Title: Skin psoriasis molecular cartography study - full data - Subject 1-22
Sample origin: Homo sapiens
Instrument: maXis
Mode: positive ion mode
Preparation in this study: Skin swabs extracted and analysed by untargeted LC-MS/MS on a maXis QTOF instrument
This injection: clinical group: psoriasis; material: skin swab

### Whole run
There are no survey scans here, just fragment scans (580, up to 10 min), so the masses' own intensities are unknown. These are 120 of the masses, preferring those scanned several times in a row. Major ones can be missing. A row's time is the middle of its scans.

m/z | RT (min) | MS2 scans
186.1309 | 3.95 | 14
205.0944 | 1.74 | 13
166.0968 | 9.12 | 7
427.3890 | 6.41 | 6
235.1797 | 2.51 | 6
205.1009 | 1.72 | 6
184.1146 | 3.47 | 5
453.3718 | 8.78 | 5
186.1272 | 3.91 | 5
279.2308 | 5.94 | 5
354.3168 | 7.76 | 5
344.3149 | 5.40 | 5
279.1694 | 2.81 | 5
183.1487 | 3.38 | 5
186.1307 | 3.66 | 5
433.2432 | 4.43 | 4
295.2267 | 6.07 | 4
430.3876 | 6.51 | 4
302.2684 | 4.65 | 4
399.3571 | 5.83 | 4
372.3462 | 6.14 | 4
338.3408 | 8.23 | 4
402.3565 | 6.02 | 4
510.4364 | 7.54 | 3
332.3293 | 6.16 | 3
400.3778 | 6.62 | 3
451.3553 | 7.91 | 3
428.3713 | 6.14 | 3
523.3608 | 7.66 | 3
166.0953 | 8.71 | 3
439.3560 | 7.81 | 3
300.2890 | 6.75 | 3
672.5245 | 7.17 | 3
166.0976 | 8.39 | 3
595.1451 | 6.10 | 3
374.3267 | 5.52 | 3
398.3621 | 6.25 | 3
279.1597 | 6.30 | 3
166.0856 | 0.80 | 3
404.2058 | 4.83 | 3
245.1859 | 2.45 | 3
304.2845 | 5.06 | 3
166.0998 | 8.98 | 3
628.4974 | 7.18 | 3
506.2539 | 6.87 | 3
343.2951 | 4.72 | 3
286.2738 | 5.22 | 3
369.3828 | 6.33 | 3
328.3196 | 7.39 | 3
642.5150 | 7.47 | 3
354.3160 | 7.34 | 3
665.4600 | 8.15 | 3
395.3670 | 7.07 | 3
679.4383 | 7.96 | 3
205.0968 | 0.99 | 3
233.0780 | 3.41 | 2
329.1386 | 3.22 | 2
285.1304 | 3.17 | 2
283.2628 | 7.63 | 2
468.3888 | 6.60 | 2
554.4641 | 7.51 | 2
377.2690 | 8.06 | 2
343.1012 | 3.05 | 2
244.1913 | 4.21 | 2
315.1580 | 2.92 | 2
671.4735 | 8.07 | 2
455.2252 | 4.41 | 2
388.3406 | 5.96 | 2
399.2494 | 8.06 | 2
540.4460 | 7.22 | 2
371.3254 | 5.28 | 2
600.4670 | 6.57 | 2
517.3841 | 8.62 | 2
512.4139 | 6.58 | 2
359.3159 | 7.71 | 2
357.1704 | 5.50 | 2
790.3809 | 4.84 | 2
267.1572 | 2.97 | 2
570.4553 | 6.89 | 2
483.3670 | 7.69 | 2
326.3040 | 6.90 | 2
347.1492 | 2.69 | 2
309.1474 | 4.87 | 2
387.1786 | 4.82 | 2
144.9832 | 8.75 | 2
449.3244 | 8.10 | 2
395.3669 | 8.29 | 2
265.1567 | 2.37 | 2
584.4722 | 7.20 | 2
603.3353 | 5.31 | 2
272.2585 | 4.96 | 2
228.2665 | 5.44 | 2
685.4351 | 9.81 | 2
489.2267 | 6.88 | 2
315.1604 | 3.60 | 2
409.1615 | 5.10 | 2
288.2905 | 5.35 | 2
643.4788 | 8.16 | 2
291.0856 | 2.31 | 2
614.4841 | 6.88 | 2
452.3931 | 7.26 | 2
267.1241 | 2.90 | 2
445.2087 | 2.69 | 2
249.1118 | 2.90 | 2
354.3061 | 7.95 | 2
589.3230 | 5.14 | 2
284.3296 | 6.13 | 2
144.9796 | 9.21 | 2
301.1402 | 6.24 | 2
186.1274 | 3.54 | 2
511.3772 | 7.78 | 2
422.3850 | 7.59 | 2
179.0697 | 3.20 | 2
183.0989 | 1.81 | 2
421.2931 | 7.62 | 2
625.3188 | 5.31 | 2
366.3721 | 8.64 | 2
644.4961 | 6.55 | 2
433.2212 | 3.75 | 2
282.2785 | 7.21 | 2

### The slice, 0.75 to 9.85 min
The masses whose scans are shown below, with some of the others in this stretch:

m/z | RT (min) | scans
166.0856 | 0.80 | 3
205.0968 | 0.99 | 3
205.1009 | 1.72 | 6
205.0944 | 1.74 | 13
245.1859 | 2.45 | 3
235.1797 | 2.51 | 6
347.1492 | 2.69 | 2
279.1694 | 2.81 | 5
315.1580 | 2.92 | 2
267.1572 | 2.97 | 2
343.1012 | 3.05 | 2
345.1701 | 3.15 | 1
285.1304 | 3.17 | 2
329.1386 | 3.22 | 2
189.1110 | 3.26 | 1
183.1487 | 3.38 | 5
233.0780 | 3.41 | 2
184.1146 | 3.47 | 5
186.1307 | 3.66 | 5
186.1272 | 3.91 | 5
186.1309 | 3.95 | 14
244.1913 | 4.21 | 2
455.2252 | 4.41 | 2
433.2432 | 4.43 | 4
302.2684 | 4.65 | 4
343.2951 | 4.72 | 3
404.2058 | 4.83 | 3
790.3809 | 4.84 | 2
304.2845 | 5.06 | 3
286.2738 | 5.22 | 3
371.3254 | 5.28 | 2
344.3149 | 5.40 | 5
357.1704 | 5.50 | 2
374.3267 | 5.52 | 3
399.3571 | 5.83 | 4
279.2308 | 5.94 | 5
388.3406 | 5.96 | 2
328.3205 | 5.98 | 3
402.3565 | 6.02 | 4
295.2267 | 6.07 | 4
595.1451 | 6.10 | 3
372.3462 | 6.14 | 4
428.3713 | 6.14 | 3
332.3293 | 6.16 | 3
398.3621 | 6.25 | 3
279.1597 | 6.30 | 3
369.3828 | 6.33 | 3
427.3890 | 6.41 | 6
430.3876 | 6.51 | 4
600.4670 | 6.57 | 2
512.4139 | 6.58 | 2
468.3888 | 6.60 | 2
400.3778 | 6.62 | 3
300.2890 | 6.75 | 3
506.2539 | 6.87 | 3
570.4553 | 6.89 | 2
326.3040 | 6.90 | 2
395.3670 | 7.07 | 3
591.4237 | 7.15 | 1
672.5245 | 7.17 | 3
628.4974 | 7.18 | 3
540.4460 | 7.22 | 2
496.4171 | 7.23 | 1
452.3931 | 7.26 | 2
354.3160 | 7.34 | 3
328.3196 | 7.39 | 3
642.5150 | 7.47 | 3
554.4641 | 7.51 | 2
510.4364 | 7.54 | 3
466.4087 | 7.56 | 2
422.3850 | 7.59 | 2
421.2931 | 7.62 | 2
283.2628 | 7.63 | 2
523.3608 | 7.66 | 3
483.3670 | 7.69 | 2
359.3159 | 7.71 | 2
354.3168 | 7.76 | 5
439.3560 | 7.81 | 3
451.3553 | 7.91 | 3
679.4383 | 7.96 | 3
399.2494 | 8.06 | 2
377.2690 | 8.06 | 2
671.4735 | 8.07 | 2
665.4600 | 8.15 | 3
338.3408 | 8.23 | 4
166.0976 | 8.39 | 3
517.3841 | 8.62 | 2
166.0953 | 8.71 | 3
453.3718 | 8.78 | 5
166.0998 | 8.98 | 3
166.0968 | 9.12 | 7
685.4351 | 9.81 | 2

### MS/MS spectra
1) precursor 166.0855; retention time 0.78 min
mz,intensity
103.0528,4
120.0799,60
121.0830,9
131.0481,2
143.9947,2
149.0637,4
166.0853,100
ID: [M+H]+ of Phenylalanine (C9H11NO2); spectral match. NC(Cc1ccccc1)C(=O)O. Class: Carboxylic acids and derivatives.
Annotated peaks:
- 166.0853: C9H12NO2+ precursor
- 131.0481: C9H7O+ (loss of H2O + NH3)
- 120.0799: C8H10N+ (loss of CH2O2)

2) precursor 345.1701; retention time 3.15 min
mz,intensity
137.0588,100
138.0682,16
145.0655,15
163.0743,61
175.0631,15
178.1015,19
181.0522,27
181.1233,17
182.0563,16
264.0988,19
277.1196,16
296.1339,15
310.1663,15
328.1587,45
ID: Composition C20H25O5+; not identified further. (p = 0.96).
Candidates, with the chance of each:
- 0.06 3,4-Divanillyltetrahydrofuran, COc1cc(CC2COCC2Cc2ccc(O)c(OC)c2)ccc1O as [M+H]+
- 0.05 Secoisolariciresinol, COc1cc(CC(CO)C(CO)Cc2ccc(O)c(OC)c2)ccc1O as [M+H-H2O]+
- 0.89 other
Annotated peaks:
- 264.0988: C14H16O5+•
- 182.0563: C9H10O4+•
- 181.1233: C11H17O2+
- 163.0743: C10H11O2+
- 145.0655: C10H9O+
- 138.0682: C8H10O2+•
- 137.0588: C8H9O2+

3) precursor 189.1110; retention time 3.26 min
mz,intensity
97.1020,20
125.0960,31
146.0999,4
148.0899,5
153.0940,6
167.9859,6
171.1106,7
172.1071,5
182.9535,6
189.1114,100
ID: Ion C9H17O4+, likely [M+H]+ of C9H16O4; structure open. (p = 0.95).
Candidates for C9H16O4 [M+H]+, with the chance of each:
- 0.34 Azelaic acid, O=C(O)CCCCCCCC(=O)O
- 0.66 other
Annotated peaks:
- 189.1114: C9H17O4+ precursor
- 125.0960: C8H13O+ (loss of CH2O2 + H2O)
- 97.1020: C7H13+ (loss of C2H4O4)

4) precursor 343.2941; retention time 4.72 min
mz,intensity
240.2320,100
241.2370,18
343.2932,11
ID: Composition C19H39N2O3+; not identified further. (p = 1.00). Likely class: Carboxylic acids and derivatives.
Annotated peaks:
- 343.2932: C19H39N2O3+ precursor
- 240.2320: C15H30NO+

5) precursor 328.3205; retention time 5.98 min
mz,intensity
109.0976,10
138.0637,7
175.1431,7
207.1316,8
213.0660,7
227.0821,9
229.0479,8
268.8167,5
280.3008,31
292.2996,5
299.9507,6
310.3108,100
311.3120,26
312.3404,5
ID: Composition C20H42NO2+; not identified further. (p = 0.99).
Candidates for C20H41NO2 [M+H]+, with the chance of each:
- 0.17 N,N-Dimethylsphingosine, CCCCCCCCCCCCCC=CC(O)C(CO)N(C)C
- 0.05 NAE 18:0, CCCCCCCCCCCCCCCCCC(=O)NCCO
- 0.04 2-(methylamino)nonadec-4-ene-1,3-diol, CCCCCCCCCCCCCCC=CC(O)C(CO)NC
- 0.74 other
Annotated peaks:
- 310.3108: C20H40NO+ (loss of H2O)
- 292.2996: C20H38N+ (loss of 2 H2O)
- 280.3008: C19H38N+ (loss of CH4O2)

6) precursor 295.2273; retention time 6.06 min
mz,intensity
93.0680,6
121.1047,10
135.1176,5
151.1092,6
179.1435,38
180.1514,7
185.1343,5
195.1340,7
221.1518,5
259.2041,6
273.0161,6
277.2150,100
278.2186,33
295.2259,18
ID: Ion C18H31O3+, likely [M+H]+ of C18H30O3; structure open. (p = 0.98).
Annotated peaks:
- 277.2150: C18H29O2+ (loss of H2O)
- 259.2041: C18H27O+ (loss of 2 H2O)
- 221.1518: C14H21O2+ (loss of C4H10O)
- 179.1435: C12H19O+
- 135.1176: C10H15+

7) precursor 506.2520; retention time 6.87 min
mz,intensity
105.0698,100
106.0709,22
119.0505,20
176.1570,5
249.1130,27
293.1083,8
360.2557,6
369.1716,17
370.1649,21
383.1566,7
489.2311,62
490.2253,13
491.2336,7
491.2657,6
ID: Composition C30H36NO6+; not identified further. (p = 0.93).
Annotated peaks:
- 490.2253: C29H32NO6+ (loss of CH4)
- 370.1649: C21H24NO5+
- 249.1130: C14H17O4+
- 105.0698: C8H9+

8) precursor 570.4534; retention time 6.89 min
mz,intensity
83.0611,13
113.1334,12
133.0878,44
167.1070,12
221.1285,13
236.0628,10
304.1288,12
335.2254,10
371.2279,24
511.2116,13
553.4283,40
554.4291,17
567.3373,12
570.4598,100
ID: Neutral losses: NH3 to 553.4283. Small ions: 113.1334 C8H17+, 83.0611 C4H7N2+.

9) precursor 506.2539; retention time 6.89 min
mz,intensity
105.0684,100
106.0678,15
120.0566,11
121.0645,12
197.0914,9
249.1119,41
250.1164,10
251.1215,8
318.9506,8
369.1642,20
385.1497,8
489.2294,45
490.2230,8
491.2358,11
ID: Composition C30H36NO6+; not identified further. A better scan would help confirm this. Some main peaks are unassigned, so the spectrum may be mixed.

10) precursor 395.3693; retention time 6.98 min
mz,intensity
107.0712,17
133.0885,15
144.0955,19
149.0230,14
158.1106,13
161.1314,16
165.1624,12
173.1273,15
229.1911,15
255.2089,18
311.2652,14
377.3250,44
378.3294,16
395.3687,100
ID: Ion formula probably C29H47+. A better scan would help confirm this. Some main peaks are unassigned, so the spectrum may be mixed.

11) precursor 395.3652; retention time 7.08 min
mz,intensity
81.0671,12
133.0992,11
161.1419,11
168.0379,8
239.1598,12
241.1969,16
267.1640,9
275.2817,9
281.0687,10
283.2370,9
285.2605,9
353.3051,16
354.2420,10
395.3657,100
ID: Ion formula probably C29H47+. A better scan would help confirm this.

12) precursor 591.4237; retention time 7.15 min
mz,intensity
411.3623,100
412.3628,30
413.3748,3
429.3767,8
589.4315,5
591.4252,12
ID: Ion C35H59O7+, likely [M+H]+ of C35H58O7; structure open. (p = 0.94).
Candidates for C35H58O7 [M+H]+, with the chance of each:
- 0.47 CCC(CCC(C)C1CCC2C3C(=O)C=C4CC(OC5OC(CO)C(O)C(O)C5O)CCC4(C)C3CCC12C)C(C)C
- 0.53 other
Annotated peaks:
- 591.4252: C35H59O7+ precursor
- 411.3623: C29H47O+

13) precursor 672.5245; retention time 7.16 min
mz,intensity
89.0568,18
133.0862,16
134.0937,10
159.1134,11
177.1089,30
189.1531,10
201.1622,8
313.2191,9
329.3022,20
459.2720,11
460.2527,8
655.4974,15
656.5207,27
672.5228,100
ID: Ion formula probably C34H74NO11+. A better scan would help confirm this.

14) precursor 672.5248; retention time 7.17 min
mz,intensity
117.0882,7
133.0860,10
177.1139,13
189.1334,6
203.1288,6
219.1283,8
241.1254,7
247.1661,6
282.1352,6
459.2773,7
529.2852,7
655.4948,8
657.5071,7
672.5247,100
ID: Ion formula probably C34H74NO11+. A better scan would help confirm this.

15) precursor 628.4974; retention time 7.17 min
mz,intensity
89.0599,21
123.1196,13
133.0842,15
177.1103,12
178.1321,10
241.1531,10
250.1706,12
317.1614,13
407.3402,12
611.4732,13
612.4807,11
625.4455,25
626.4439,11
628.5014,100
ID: Ion formula probably C32H70NO10+.

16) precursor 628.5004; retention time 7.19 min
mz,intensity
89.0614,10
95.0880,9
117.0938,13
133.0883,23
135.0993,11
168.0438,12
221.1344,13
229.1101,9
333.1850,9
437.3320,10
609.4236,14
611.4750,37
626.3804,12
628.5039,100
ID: Ion formula probably C32H70NO10+.

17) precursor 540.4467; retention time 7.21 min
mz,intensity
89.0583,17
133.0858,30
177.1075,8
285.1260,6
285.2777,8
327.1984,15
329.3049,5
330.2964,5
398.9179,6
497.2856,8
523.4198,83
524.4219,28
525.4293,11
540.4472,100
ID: Ion C28H62NO8+, likely [M+NH4]+ of C28H58O8; structure open. A better scan would help confirm this. (p = 0.70).
Candidates for C28H58O8 [M+NH4]+, with the chance of each:
- 0.24 CCCCCCCCCCCCCCOCCOCCOCCOCCOCCOCCOCCO
- 0.76 other
Annotated peaks:
- 540.4472: C28H62NO8+ precursor
- 523.4198: C28H59O8+ (loss of NH3)
- 285.2777: C18H37O2+

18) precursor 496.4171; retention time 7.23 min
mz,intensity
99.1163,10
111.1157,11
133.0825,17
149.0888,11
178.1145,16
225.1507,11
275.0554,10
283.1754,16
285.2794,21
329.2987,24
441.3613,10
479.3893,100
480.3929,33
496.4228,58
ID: Neutral losses: NH3 to 479.3893. Small ions: 111.1157 C8H15+, 99.1163 C7H15+. Tentative formulas, best first: C33H54NO2+, score 0.33.

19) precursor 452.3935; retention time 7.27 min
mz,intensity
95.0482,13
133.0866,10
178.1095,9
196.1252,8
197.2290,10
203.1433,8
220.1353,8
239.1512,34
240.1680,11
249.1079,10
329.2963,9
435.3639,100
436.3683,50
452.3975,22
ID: Ion formula probably C24H54NO6+. This ion alone may not settle the call.

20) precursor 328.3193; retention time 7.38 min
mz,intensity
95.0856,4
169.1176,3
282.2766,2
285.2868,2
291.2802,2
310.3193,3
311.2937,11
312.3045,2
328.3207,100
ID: Composition C20H42NO2+; not identified further. (p = 0.97).
Annotated peaks:
- 328.3207: C20H42NO2+ precursor
- 311.2937: C20H39O2+ (loss of NH3)
- 95.0856: C7H11+

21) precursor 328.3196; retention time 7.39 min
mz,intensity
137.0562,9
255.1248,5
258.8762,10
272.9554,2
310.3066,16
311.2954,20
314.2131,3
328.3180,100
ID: Composition C20H42NO2+; not identified further.

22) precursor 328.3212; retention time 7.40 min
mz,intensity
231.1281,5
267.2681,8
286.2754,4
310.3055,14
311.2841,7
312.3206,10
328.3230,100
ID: Ion formula probably C20H42NO2+.

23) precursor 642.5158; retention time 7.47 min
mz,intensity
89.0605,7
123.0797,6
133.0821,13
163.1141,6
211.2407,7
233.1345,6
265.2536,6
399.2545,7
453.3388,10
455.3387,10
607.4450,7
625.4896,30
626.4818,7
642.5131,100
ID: Ion formula probably C33H72NO10+. A better scan would help confirm this.

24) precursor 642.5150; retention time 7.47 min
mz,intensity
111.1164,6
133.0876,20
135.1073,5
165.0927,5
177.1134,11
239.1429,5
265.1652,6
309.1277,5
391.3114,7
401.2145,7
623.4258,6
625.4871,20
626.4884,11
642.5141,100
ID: Ion formula probably C33H72NO10+.

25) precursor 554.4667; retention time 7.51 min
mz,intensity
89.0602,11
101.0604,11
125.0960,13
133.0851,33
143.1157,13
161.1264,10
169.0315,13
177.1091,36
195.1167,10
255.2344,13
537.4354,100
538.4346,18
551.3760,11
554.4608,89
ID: Ion formula probably C29H64NO8+. This ion alone may not settle the call. (p = 0.67).
Annotated peaks:
- 554.4608: C29H64NO8+ precursor
- 538.4346: C28H60NO8+ (loss of CH4)
- 537.4354: C29H61O8+ (loss of NH3)
- 195.1167: C15H15+
- 125.0960: C8H13O+
- 101.0604: C5H9O2+

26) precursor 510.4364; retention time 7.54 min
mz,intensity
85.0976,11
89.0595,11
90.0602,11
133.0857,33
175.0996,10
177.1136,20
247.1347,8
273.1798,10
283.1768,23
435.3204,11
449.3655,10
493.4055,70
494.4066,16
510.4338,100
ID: Ion formula probably C27H60NO7+. This ion alone may not settle the call.

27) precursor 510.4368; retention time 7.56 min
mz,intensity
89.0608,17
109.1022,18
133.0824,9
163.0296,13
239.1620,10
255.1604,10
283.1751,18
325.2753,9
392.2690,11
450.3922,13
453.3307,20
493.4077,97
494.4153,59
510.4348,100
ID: Tentatively CCCCCCCCCCCCCCCOCCOCCOCCOCCOCCOCCO or a related isomer (C27H56O7, [M+NH4]+). (p = 0.58). Likely class: Organooxygen compounds. A better scan would help confirm this.
Annotated peaks:
- 510.4348: C27H60NO7+ precursor
- 493.4077: C27H57O7+ (loss of NH3)
- 283.1751: C12H27O7+
- 255.1604: C14H23O4+
- 109.1022: C8H13+

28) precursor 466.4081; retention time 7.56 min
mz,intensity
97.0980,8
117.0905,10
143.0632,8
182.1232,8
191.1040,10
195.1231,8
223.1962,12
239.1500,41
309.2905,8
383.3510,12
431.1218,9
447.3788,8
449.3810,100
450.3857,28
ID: Tentatively CCCCCCCCCCCCCCCOCCOCCOCCOCCOCCO or a related isomer (C25H52O6, [M+NH4]+). A better scan would help confirm this. (p = 0.52).
Annotated peaks:
- 449.3810: C25H53O6+ (loss of NH3)
- 383.3510: C24H47O3+
- 239.1500: C10H23O6+
- 195.1231: C8H19O5+
- 117.0905: C6H13O2+

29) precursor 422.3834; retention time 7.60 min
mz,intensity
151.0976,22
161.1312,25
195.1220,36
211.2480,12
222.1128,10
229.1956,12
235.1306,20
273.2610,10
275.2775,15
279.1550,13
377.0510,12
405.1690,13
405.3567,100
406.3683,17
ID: Ion C23H52NO5+, likely [M+NH4]+ of C23H48O5; structure open. (p = 0.79).
Candidates for C23H48O5 [M+NH4]+, with the chance of each:
- 0.46 2-[2-[2-(2-pentadecoxyethoxy)ethoxy]ethoxy]ethanol, CCCCCCCCCCCCCCCOCCOCCOCCOCCO
- 0.54 other
Annotated peaks:
- 405.3567: C23H49O5+ (loss of NH3)
- 229.1956: C17H25+
- 195.1220: C8H19O5+
- 161.1312: C12H17+

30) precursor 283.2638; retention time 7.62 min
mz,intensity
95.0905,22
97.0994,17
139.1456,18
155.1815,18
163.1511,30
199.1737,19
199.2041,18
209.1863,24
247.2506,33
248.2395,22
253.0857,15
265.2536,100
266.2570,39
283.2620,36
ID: Ion C18H35O2+, likely [M+H]+ of C18H34O2; structure open. Some main peaks are unassigned, so the spectrum may be mixed.

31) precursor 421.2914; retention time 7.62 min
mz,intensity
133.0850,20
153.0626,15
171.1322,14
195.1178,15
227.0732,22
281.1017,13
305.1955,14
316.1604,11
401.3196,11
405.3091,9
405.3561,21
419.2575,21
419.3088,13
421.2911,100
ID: Ion formula probably C23H42NaO5+. This ion alone may not settle the call.

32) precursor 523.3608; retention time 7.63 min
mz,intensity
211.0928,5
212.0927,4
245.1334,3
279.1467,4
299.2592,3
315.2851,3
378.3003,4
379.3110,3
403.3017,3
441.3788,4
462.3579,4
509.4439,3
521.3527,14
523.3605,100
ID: Ion formula probably C28H52NaO7+. A better scan would help confirm this.

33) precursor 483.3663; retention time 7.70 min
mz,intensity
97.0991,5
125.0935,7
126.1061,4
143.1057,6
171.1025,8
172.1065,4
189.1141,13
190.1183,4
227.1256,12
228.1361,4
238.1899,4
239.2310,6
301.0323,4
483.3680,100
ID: Ion formula probably C28H51O6+. May be an in-source fragment.

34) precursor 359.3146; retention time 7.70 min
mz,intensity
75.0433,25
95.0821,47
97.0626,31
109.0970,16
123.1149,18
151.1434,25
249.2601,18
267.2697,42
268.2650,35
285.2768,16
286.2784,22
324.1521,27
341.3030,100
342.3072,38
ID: Probably MG 18:0, C21H42O4, as [M+H]+. Some main peaks are unassigned, so the spectrum may be mixed.

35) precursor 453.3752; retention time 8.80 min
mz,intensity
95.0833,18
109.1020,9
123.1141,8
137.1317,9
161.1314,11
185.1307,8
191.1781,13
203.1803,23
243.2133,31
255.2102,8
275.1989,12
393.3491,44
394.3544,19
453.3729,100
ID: Composition C31H49O2+; not identified further. A better scan would help confirm this.

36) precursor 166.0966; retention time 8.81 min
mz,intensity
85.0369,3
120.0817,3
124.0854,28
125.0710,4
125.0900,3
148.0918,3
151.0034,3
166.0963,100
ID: Ion formula probably C8H12N3O+. A better scan would help confirm this.

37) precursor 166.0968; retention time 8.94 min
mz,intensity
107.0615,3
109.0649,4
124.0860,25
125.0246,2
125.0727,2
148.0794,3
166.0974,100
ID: Ion C8H12N3O+, likely [M+H]+ of C8H11N3O; structure open. (p = 0.73).
Candidates for C8H11N3O [M+H]+, with the chance of each:
- 0.07 CC(=O)Nc1ccc(C)c(N)n1 (in silico)
- 0.04 CC(=O)Nc1cc(C)cc(N)n1 (in silico)
- 0.03 CC(=O)Nc1nc(N)ccc1C (in silico)
- 0.86 other
Annotated peaks:
- 166.0974: C8H12N3O+ precursor
- 124.0860: C6H10N3+ (loss of C2H2O)
- 109.0649: C7H9O+ (loss of CH3N3)
- 107.0615: C6H7N2+ (loss of C2H5NO)

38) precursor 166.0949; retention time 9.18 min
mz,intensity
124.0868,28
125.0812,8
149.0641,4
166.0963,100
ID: Ion C6H13N3NaO+, likely [M+Na]+ of C6H13N3O; structure open. A better scan would help confirm this. (p = 0.74).
Annotated peaks:
- 166.0963: C6H13N3NaO+ precursor
- 124.0868: C6H10N3+

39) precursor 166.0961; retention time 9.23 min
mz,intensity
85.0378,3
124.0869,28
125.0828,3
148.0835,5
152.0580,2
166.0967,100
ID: Tentative formulas, best first: C8H12N3O+, score 0.24.

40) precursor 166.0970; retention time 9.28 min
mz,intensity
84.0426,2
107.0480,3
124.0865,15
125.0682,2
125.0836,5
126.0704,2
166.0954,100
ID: Neutral losses: C2H2O to 124.0865. Tentative formulas, best first: C8H12N3O+, score 0.39.

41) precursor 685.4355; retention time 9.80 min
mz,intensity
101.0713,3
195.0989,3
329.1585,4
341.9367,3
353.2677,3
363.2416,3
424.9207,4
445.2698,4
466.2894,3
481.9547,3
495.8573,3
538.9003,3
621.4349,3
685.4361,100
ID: Composition C42H63NaO4P+; not identified further. This ion alone may not settle the call.

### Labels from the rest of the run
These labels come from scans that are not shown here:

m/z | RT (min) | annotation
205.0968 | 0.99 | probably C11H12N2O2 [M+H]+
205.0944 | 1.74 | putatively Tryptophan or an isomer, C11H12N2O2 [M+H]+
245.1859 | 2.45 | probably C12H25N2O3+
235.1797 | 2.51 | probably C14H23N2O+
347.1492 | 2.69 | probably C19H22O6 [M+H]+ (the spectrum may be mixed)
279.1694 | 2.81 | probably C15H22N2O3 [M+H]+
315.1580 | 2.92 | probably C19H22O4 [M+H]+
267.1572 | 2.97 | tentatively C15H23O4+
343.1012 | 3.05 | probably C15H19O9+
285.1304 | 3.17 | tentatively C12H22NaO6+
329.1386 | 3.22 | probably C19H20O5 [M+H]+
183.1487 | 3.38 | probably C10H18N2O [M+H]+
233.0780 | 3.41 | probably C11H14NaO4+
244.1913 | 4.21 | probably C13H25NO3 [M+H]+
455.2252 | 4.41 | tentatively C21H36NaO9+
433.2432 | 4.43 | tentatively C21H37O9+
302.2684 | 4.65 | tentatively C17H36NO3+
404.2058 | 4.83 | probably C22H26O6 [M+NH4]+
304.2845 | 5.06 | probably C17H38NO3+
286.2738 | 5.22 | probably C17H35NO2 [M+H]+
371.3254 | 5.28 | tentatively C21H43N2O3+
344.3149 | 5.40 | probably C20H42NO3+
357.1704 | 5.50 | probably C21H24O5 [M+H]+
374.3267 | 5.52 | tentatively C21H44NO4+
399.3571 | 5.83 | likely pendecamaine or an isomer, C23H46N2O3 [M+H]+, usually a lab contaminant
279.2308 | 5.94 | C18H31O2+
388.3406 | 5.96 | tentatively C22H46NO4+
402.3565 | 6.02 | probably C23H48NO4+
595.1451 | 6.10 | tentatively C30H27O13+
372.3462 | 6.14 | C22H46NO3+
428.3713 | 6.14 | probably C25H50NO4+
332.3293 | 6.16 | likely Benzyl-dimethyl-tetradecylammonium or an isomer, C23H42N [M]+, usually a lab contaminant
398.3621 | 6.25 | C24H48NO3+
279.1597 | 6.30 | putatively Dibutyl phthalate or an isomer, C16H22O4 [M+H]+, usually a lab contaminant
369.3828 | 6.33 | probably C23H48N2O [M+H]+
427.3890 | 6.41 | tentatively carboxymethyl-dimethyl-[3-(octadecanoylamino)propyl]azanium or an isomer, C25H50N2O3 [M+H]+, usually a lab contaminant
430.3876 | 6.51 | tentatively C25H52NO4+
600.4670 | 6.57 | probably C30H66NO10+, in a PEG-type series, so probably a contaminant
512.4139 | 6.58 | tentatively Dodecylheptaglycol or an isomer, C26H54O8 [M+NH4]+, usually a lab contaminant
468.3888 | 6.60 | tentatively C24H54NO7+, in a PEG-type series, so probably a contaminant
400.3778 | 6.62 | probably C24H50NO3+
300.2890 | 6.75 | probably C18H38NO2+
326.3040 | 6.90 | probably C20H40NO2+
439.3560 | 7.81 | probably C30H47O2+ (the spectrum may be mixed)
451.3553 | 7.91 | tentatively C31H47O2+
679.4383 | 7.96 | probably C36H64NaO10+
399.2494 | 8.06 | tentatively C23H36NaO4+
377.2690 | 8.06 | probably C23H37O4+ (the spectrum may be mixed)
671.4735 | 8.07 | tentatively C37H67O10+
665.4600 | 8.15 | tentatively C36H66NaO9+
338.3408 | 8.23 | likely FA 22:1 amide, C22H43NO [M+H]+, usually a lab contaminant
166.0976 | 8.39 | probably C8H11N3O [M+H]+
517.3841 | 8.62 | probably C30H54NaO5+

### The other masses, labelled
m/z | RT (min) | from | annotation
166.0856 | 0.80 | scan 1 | putatively Phenylalanine, C9H11NO2 [M+H]+
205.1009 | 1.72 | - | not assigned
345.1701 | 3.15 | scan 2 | C20H25O5+
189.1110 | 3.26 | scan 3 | probably C9H16O4 [M+H]+
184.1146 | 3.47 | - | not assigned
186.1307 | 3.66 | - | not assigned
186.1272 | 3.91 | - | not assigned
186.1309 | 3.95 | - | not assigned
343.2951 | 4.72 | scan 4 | C19H39N2O3+
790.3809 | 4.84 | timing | probably [2M+NH4]+ of the molecule that gives 404.2058 (C22H26O6)
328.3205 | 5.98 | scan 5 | C20H42NO2+
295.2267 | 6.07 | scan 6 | probably C18H30O3 [M+H]+
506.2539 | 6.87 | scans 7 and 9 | C30H36NO6+
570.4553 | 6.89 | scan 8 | not assigned
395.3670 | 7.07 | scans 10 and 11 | tentatively C29H47+ (the spectrum may be mixed)
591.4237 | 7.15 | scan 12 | probably C35H58O7 [M+H]+
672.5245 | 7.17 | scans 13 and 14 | tentatively C34H74NO11+, in a PEG-type series, so probably a contaminant
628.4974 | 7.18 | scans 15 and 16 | tentatively C32H70NO10+, in a PEG-type series, so probably a contaminant
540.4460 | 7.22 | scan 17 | probably C28H58O8 [M+NH4]+, in a PEG-type series, so probably a contaminant
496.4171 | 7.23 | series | probably an ethoxylated polymer, in a series 44.026 Da apart in neutral mass
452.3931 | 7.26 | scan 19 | tentatively C24H54NO6+, in a PEG-type series, so probably a contaminant
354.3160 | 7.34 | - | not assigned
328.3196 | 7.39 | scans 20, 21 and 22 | C20H42NO2+
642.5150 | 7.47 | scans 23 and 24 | tentatively C33H72NO10+
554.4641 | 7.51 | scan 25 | tentatively C29H64NO8+
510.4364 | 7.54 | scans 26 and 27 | tentatively CCCCCCCCCCCCCCCOCCOCCOCCOCCOCCOCCO or an isomer, C27H56O7 [M+NH4]+, usually a lab contaminant
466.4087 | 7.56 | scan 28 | tentatively CCCCCCCCCCCCCCCOCCOCCOCCOCCOCCO or an isomer, C25H52O6 [M+NH4]+, usually a lab contaminant
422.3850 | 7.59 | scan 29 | probably C23H48O5 [M+NH4]+
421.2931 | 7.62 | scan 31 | tentatively C23H42NaO5+
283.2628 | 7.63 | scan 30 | probably C18H34O2 [M+H]+ (the spectrum may be mixed)
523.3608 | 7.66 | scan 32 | tentatively C28H52NaO7+
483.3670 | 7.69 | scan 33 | tentatively C28H51O6+
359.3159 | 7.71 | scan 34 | likely MG 18:0, C21H42O4 [M+H]+ (the spectrum may be mixed)
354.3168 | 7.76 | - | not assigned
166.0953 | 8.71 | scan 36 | tentatively C8H12N3O+
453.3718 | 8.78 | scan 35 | probably C31H49O2+
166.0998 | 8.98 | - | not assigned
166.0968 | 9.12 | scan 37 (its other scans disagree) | probably C8H11N3O [M+H]+
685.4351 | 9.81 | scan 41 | probably C42H63NaO4P+

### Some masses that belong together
- At 4.83 min, 2 masses probably come from one molecule, C22H26O6: 404.2058 [M+NH4]+ and 790.3809 [2M+NH4]+.